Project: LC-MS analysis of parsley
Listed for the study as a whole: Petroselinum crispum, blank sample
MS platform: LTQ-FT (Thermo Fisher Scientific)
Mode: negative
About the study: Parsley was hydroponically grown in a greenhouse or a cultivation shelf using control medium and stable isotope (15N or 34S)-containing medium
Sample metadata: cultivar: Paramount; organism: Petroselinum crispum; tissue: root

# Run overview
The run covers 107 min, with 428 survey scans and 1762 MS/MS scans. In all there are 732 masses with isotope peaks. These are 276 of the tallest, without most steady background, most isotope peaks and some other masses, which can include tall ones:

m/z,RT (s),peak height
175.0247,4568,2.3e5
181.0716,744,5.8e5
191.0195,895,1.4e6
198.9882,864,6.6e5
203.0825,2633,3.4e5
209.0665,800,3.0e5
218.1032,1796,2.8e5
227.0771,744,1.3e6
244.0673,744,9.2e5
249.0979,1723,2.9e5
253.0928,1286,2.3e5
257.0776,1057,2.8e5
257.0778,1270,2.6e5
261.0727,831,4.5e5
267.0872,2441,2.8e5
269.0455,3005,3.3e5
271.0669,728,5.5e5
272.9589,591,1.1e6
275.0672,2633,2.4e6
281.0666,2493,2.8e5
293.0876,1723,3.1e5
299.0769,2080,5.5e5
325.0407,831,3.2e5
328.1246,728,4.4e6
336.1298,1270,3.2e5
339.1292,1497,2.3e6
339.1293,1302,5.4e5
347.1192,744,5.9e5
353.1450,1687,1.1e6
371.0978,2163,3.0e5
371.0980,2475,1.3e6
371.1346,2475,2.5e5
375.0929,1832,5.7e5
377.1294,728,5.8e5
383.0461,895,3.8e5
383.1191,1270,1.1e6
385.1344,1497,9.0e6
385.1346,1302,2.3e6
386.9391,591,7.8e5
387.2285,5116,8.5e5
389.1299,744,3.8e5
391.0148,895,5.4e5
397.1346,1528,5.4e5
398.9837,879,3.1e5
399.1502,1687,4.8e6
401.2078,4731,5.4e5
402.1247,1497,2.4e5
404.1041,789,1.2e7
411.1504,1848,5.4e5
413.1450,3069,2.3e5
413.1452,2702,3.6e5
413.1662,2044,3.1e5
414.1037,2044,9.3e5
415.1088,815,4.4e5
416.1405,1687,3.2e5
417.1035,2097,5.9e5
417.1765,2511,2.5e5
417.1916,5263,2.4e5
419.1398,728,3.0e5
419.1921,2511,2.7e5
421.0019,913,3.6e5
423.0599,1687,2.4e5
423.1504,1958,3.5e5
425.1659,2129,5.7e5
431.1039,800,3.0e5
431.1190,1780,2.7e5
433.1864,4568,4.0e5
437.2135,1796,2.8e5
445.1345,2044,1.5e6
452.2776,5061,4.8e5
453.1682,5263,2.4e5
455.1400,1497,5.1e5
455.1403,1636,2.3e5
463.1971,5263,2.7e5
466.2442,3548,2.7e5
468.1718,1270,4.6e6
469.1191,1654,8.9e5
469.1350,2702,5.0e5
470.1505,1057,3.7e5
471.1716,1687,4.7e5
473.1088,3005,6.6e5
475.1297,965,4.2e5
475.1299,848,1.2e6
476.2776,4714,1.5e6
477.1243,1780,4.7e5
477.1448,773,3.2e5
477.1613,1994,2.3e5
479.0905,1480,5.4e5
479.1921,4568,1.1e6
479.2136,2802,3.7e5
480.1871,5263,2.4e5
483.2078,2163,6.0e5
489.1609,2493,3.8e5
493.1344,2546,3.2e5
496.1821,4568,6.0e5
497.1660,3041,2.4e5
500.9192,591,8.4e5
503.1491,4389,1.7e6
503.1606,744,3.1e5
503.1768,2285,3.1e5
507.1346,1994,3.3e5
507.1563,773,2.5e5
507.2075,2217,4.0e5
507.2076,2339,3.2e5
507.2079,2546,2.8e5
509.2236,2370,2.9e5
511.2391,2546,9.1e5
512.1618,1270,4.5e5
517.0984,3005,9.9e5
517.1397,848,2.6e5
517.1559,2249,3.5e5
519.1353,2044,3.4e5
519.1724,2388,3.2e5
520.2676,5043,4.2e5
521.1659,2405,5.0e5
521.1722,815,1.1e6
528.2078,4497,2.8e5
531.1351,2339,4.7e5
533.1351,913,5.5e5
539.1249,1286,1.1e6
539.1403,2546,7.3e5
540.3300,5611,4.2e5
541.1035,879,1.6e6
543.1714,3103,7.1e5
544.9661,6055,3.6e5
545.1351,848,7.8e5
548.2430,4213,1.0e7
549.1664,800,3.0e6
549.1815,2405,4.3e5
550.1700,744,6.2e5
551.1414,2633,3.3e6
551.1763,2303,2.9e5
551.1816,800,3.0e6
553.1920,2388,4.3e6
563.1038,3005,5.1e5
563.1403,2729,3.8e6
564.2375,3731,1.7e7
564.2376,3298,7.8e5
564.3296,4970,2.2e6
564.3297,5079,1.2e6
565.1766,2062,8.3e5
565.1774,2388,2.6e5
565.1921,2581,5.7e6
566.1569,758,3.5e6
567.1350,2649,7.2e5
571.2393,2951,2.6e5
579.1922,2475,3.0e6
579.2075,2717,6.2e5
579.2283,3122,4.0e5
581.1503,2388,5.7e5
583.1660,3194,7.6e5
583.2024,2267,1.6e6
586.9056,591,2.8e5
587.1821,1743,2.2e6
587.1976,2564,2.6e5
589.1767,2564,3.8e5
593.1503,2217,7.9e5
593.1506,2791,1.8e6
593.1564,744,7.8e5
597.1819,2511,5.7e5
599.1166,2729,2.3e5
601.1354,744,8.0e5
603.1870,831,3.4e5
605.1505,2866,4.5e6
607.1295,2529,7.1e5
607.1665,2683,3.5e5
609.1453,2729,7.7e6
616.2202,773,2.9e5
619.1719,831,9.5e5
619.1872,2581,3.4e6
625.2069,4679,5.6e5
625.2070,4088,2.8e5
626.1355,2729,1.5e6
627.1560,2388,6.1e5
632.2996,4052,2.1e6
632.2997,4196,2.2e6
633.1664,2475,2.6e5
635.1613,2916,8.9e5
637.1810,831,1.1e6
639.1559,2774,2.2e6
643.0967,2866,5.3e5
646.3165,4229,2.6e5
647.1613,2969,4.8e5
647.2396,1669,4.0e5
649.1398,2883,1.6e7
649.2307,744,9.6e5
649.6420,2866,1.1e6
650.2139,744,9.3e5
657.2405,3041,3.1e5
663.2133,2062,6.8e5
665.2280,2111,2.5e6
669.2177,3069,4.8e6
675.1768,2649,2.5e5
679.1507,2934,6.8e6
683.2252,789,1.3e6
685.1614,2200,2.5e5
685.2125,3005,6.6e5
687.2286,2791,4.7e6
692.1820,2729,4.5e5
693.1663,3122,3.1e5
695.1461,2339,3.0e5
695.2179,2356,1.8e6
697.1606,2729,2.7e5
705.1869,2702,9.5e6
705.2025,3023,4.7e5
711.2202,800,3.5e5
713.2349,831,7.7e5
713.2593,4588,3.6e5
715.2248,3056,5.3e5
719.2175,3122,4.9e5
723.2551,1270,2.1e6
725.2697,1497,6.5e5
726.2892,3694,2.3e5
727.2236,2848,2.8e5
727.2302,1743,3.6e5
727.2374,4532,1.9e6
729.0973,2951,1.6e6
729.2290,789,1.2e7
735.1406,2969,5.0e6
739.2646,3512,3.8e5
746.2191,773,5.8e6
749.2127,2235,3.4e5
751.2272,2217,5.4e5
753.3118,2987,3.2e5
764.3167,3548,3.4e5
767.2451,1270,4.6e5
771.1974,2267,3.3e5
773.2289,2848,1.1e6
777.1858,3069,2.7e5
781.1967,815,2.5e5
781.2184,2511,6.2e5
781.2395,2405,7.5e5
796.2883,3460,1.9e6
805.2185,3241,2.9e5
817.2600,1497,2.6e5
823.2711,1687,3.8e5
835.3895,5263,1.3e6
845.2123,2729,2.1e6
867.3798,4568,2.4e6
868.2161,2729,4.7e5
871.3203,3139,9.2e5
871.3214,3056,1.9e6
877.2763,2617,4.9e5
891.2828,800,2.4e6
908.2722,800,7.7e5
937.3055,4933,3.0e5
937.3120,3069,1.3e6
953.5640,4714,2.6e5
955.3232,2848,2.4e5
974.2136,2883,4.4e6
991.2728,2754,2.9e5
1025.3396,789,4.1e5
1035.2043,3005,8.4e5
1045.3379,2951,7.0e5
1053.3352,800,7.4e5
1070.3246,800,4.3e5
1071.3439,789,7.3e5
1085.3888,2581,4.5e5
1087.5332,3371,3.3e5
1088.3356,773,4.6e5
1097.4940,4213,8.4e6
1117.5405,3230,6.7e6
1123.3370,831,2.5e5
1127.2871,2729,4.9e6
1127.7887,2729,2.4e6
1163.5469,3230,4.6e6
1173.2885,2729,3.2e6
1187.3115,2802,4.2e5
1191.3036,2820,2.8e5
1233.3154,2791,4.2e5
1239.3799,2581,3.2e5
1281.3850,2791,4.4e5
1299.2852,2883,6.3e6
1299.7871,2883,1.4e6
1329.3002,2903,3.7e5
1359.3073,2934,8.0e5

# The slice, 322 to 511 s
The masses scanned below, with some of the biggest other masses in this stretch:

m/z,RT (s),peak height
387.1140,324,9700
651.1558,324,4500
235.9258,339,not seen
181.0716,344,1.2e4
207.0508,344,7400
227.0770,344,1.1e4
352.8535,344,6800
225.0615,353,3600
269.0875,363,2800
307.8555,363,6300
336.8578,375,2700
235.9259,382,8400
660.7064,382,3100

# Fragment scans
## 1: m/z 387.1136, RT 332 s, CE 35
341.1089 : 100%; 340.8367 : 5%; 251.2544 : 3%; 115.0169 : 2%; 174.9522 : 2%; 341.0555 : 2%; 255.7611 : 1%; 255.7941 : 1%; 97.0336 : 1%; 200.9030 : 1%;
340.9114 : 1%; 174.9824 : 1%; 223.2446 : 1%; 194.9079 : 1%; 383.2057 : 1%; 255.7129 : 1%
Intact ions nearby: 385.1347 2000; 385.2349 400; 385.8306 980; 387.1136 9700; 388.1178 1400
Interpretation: Best ion formula, uncertain: C13H23O13-. (p = 0.89).
Annotated peaks:
341.1089: C12H21O11-

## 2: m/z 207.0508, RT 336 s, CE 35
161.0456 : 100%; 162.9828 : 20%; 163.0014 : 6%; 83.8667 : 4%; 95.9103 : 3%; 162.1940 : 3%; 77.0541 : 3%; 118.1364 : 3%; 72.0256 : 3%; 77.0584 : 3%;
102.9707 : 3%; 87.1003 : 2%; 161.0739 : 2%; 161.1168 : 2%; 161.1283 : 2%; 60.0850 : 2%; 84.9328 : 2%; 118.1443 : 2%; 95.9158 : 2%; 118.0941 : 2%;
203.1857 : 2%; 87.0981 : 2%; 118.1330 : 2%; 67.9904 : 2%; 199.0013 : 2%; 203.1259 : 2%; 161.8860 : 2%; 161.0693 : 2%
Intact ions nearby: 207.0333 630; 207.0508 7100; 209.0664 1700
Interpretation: Ion formula C7H11O7-; adduct and structure open. (p = 0.97).
Annotated peaks:
161.0456: C6H9O5-

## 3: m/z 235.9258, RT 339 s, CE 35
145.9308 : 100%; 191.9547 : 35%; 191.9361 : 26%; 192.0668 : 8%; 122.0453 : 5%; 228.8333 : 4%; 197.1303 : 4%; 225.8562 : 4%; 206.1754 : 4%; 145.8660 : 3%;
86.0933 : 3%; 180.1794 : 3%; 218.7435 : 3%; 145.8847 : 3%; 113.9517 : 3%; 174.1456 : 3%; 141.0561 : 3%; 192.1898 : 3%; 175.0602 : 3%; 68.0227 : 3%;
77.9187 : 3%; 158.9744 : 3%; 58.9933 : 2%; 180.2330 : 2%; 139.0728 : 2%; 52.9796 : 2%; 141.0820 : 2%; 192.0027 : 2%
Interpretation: Reads as inorganic or metal-containing ion. This scan alone may not settle the call. (p = 0.78)

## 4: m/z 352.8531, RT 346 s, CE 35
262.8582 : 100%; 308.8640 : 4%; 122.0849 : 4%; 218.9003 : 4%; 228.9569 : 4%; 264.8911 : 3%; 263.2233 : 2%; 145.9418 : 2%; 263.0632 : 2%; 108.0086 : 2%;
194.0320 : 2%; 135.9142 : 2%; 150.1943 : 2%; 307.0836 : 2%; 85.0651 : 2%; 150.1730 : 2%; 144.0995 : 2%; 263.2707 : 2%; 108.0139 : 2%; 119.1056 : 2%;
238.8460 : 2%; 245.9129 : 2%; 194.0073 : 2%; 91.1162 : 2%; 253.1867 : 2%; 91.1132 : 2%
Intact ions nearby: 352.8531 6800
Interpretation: Reads as inorganic or metal-containing ion. This scan alone may not settle the call. (p = 0.78)

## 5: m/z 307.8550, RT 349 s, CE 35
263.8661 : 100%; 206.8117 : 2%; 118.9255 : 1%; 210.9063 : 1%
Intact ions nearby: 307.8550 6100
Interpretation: Best ion formula, uncertain: C7H4Br2NO3-. This scan alone may not settle the call. (p = 0.81).
Annotated peaks:
263.8661: C6H4Br2NO-
Structure candidates for C7H5Br2NO3 [M-H]-, most likely first:
2-amino-4,6-dibromo-3-hydroxybenzoic acid, Nc1c(O)c(Br)cc(Br)c1C(=O)O (0.21)
4-amino-3,5-dibromo-2-hydroxybenzoic acid, Nc1c(Br)cc(C(=O)O)c(O)c1Br (0.04)
other (0.75)

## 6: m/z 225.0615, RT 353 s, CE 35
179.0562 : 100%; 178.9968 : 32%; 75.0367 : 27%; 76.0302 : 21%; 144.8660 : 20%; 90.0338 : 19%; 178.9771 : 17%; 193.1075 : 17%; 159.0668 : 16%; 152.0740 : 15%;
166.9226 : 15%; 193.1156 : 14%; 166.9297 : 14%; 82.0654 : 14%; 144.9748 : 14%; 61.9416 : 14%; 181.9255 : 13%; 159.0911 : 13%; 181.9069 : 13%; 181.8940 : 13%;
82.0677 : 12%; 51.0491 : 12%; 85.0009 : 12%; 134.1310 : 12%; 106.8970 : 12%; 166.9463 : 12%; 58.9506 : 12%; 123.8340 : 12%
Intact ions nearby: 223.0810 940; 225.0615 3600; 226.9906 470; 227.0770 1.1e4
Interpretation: Ion formula C7H13O8-; adduct and structure open. Much of the strong signal is not assigned to this ion.

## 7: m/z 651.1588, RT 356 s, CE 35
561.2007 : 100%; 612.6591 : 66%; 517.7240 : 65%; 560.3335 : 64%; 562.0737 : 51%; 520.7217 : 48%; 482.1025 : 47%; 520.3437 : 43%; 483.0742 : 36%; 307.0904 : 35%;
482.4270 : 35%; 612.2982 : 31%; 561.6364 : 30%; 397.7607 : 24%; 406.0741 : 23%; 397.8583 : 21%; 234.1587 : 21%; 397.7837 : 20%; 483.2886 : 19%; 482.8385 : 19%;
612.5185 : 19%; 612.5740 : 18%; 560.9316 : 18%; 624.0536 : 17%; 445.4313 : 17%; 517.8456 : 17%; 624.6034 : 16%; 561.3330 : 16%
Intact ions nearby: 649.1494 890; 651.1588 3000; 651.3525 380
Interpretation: Best ion formula, uncertain: C29H31O17-. This ion alone may not settle the call. Much of the strong signal is not assigned to this ion.

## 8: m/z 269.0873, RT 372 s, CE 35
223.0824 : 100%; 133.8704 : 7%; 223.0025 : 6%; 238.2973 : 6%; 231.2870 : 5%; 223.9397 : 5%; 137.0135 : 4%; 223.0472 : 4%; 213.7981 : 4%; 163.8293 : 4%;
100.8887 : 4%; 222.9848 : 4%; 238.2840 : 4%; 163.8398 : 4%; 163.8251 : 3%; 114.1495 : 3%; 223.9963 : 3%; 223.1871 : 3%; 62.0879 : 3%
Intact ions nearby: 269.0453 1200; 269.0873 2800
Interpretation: Best ion formula, uncertain: C9H17O9-. (p = 0.68).
Annotated peaks:
223.0824: C8H15O7-

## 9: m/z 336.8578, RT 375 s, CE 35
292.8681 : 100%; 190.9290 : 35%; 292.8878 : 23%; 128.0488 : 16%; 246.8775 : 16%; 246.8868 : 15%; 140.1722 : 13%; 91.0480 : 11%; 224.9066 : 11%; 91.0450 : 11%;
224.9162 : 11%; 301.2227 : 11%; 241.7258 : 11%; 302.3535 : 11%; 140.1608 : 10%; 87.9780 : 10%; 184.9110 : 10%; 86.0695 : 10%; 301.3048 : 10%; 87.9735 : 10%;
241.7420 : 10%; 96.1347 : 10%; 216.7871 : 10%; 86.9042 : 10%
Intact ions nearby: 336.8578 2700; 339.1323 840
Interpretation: Reads as inorganic or metal-containing ion. (p = 0.65)

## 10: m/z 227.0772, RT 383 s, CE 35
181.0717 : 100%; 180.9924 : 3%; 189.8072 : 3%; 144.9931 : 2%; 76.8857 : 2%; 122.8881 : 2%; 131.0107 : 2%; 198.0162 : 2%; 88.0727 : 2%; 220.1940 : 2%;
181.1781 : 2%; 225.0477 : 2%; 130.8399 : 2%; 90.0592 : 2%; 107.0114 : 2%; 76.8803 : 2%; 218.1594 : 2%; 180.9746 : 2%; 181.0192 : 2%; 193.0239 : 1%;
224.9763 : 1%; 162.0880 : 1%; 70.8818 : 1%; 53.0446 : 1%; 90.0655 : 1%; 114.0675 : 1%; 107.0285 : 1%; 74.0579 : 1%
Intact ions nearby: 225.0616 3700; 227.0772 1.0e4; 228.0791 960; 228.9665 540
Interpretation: Ion formula C7H15O8-; adduct and structure open. (p = 0.97).
Annotated peaks:
181.0717: C6H13O6-

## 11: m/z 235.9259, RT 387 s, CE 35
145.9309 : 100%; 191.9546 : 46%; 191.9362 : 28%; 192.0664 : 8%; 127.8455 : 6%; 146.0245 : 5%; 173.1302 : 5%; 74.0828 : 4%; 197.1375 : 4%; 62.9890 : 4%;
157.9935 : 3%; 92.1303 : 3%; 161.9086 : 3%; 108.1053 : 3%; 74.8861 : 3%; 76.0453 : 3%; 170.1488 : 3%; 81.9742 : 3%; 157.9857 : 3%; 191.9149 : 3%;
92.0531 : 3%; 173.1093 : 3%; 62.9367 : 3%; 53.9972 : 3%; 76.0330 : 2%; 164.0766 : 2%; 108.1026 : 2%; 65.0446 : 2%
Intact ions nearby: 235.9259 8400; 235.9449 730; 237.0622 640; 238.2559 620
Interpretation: Reads as inorganic or metal-containing ion. This scan alone may not settle the call. (p = 0.78)

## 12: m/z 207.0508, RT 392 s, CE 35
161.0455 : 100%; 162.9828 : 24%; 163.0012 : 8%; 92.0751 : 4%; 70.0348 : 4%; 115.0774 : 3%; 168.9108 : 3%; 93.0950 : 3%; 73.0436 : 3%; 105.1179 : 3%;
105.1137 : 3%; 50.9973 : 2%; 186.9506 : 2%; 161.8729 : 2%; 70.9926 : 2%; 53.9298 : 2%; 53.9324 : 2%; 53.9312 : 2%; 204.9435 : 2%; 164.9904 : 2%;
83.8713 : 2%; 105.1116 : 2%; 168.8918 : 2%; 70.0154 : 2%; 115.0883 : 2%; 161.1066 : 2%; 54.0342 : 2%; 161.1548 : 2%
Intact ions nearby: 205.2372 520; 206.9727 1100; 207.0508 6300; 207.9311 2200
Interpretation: Ion formula C7H11O7-; adduct and structure open. (p = 0.97).
Annotated peaks:
161.0455: C6H9O5-

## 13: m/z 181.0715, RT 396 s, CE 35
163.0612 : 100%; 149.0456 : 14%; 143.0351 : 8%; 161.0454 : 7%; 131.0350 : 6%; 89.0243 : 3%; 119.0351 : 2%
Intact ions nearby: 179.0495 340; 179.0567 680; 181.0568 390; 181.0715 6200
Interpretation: This mass peaks at the same time as that of scan 10, whose fragments include this mass, so it may be a piece broken off in the ion source. Without that clue: [M-H]- of C6H14O6; probably Mannitol, OCC(O)C(O)C(O)C(O)CO or a near isomer. (p = 0.89). Likely class: Organooxygen compounds.
Annotated peaks:
163.0612: C6H11O5-
149.0456: C5H9O5-
131.0350: C5H7O4-

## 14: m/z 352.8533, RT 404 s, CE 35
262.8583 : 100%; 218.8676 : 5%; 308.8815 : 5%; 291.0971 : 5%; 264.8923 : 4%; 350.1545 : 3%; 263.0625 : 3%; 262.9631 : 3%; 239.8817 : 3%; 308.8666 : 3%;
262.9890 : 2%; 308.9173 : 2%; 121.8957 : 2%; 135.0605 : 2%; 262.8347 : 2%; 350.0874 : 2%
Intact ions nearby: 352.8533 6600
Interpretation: Reads as inorganic or metal-containing ion. This scan alone may not settle the call. (p = 0.78)

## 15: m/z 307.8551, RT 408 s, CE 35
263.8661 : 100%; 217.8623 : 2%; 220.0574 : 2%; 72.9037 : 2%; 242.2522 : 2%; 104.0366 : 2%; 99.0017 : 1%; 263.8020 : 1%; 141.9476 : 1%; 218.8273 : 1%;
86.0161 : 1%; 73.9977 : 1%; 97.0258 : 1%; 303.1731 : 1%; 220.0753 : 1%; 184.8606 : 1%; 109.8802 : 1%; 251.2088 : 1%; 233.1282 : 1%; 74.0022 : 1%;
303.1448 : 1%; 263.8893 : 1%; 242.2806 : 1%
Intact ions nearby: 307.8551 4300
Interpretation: Reads as inorganic or metal-containing ion. This scan alone may not settle the call. (p = 0.78)

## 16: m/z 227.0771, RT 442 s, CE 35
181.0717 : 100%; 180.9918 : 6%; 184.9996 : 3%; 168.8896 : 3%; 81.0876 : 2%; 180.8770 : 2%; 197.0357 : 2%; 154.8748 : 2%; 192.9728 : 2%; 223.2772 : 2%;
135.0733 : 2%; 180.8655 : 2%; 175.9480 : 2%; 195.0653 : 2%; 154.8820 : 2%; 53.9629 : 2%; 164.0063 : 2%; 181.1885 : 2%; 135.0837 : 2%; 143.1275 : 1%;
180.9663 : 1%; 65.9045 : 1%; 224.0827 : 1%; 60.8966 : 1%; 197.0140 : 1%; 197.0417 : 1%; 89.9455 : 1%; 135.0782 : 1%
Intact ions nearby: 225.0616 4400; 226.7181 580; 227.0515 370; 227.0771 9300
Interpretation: This mass peaks at the same time as that of scan 13, and the two masses fit one molecule, C6H14O6, as [M-H]- there and [M+HCOO]- here. The ion is then C7H15O8-.
Annotated peaks:
181.0717: C6H13O6-

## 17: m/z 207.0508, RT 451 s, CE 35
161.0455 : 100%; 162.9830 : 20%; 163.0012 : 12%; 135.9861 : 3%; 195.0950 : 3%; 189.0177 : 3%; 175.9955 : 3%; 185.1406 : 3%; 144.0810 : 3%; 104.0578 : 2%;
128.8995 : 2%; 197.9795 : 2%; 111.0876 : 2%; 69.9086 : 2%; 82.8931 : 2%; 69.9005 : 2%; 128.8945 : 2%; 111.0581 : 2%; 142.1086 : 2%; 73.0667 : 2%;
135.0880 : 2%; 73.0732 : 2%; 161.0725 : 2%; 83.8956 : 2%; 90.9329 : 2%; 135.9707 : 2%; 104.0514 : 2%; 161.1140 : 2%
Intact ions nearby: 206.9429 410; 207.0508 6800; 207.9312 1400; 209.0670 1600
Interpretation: Ion formula C7H11O7-; adduct and structure open. (p = 0.99).
Annotated peaks:
161.0455: C6H9O5-

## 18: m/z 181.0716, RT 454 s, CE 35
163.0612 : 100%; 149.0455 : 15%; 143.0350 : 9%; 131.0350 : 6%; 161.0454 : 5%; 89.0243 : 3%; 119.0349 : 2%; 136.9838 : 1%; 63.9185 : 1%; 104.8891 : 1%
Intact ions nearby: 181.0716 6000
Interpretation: This mass peaks at the same time as that of scan 10, whose fragments include this mass, so it may be a piece formed before the scan. Without that clue: [M-H]- of C6H14O6; probably Mannitol, OCC(O)C(O)C(O)C(O)CO or a near isomer. (p = 0.89). Likely class: Organooxygen compounds.
Annotated peaks:
163.0612: C6H11O5-
149.0455: C5H9O5-
131.0350: C5H7O4-

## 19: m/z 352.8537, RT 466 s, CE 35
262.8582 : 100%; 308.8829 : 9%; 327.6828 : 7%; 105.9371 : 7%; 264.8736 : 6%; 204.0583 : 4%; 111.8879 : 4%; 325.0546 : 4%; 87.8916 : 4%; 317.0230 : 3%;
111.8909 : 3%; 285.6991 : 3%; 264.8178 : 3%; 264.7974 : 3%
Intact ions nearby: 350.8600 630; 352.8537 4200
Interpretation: Reads as inorganic or metal-containing ion. (p = 0.65)

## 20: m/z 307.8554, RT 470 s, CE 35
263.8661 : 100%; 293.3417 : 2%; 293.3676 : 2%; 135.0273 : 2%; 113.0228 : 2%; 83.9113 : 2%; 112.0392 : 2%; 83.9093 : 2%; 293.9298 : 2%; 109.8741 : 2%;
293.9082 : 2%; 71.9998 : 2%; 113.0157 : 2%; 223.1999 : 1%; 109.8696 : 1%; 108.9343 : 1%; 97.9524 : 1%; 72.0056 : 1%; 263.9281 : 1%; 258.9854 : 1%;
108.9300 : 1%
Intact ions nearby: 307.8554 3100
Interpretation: Reads as inorganic or metal-containing ion. (p = 0.65)

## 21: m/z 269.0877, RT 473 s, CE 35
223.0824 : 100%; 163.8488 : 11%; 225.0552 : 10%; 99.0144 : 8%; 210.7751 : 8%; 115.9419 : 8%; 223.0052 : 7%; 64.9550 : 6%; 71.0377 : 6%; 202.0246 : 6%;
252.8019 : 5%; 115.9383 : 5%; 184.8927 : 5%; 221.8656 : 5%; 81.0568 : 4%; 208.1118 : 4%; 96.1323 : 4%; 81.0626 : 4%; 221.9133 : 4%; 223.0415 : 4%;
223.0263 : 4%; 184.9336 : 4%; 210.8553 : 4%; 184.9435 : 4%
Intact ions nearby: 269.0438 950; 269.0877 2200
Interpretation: Best ion formula, uncertain: C9H17O9-. This ion alone may not settle the call. (p = 0.89).
Annotated peaks:
223.0824: C8H15O7-

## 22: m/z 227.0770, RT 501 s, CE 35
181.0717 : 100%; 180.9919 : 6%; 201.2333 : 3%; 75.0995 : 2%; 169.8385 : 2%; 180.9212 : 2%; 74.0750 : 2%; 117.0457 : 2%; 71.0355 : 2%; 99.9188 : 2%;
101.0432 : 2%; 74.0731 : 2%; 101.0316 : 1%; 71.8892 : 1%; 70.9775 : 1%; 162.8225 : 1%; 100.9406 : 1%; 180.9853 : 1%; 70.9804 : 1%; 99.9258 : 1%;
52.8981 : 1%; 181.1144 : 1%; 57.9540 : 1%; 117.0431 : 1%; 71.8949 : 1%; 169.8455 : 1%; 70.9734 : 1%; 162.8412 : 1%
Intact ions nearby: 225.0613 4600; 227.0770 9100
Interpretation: This mass peaks at the same time as that of scan 13, and the two masses fit one molecule, C6H14O6, as [M-H]- there and [M+HCOO]- here. So this ion is probably C7H15O8-.
Annotated peaks:
181.0717: C6H13O6-

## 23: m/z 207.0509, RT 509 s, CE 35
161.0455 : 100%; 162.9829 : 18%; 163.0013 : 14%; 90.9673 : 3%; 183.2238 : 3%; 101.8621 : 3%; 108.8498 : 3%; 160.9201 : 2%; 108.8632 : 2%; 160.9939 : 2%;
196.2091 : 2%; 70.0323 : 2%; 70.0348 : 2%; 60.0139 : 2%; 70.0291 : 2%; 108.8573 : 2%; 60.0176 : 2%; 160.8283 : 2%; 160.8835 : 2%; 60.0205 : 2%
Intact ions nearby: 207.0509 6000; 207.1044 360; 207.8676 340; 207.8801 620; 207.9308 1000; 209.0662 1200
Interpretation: Ion formula C7H11O7-; adduct and structure open. (p = 0.91).
Annotated peaks:
161.0455: C6H9O5-

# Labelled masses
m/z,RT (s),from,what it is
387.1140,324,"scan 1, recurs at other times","tentatively C13H23O13- (perhaps background, or a peak's tail)"
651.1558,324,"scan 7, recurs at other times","tentatively C29H31O17- (the spectrum may be mixed) (perhaps background, or a peak's tail)"
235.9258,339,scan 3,"probably an inorganic or metal-containing ion (not in the survey scan, so doubtful)"
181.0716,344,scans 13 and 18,"likely Mannitol or an isomer, C6H14O6 [M-H]-"
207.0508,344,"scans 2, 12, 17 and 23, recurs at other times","C7H11O7- (perhaps background, or a peak's tail)"
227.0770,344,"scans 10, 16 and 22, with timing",probably [M+HCOO]- of the molecule that gives 181.0716 (likely Mannitol or an isomer)
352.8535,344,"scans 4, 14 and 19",probably an inorganic or metal-containing ion
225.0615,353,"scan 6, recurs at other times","probably C7H13O8- (the spectrum may be mixed) (perhaps background, or a peak's tail)"
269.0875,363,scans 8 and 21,tentatively C9H17O9-
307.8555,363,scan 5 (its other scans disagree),tentatively C7H4Br2NO3-
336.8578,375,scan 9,probably an inorganic or metal-containing ion
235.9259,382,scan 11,probably an inorganic or metal-containing ion
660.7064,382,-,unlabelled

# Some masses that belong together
- At 344 s, 2 masses probably come from one molecule, likely Mannitol or an isomer (C6H14O6): 181.0716 [M-H]- and 227.0770 [M+HCOO]-.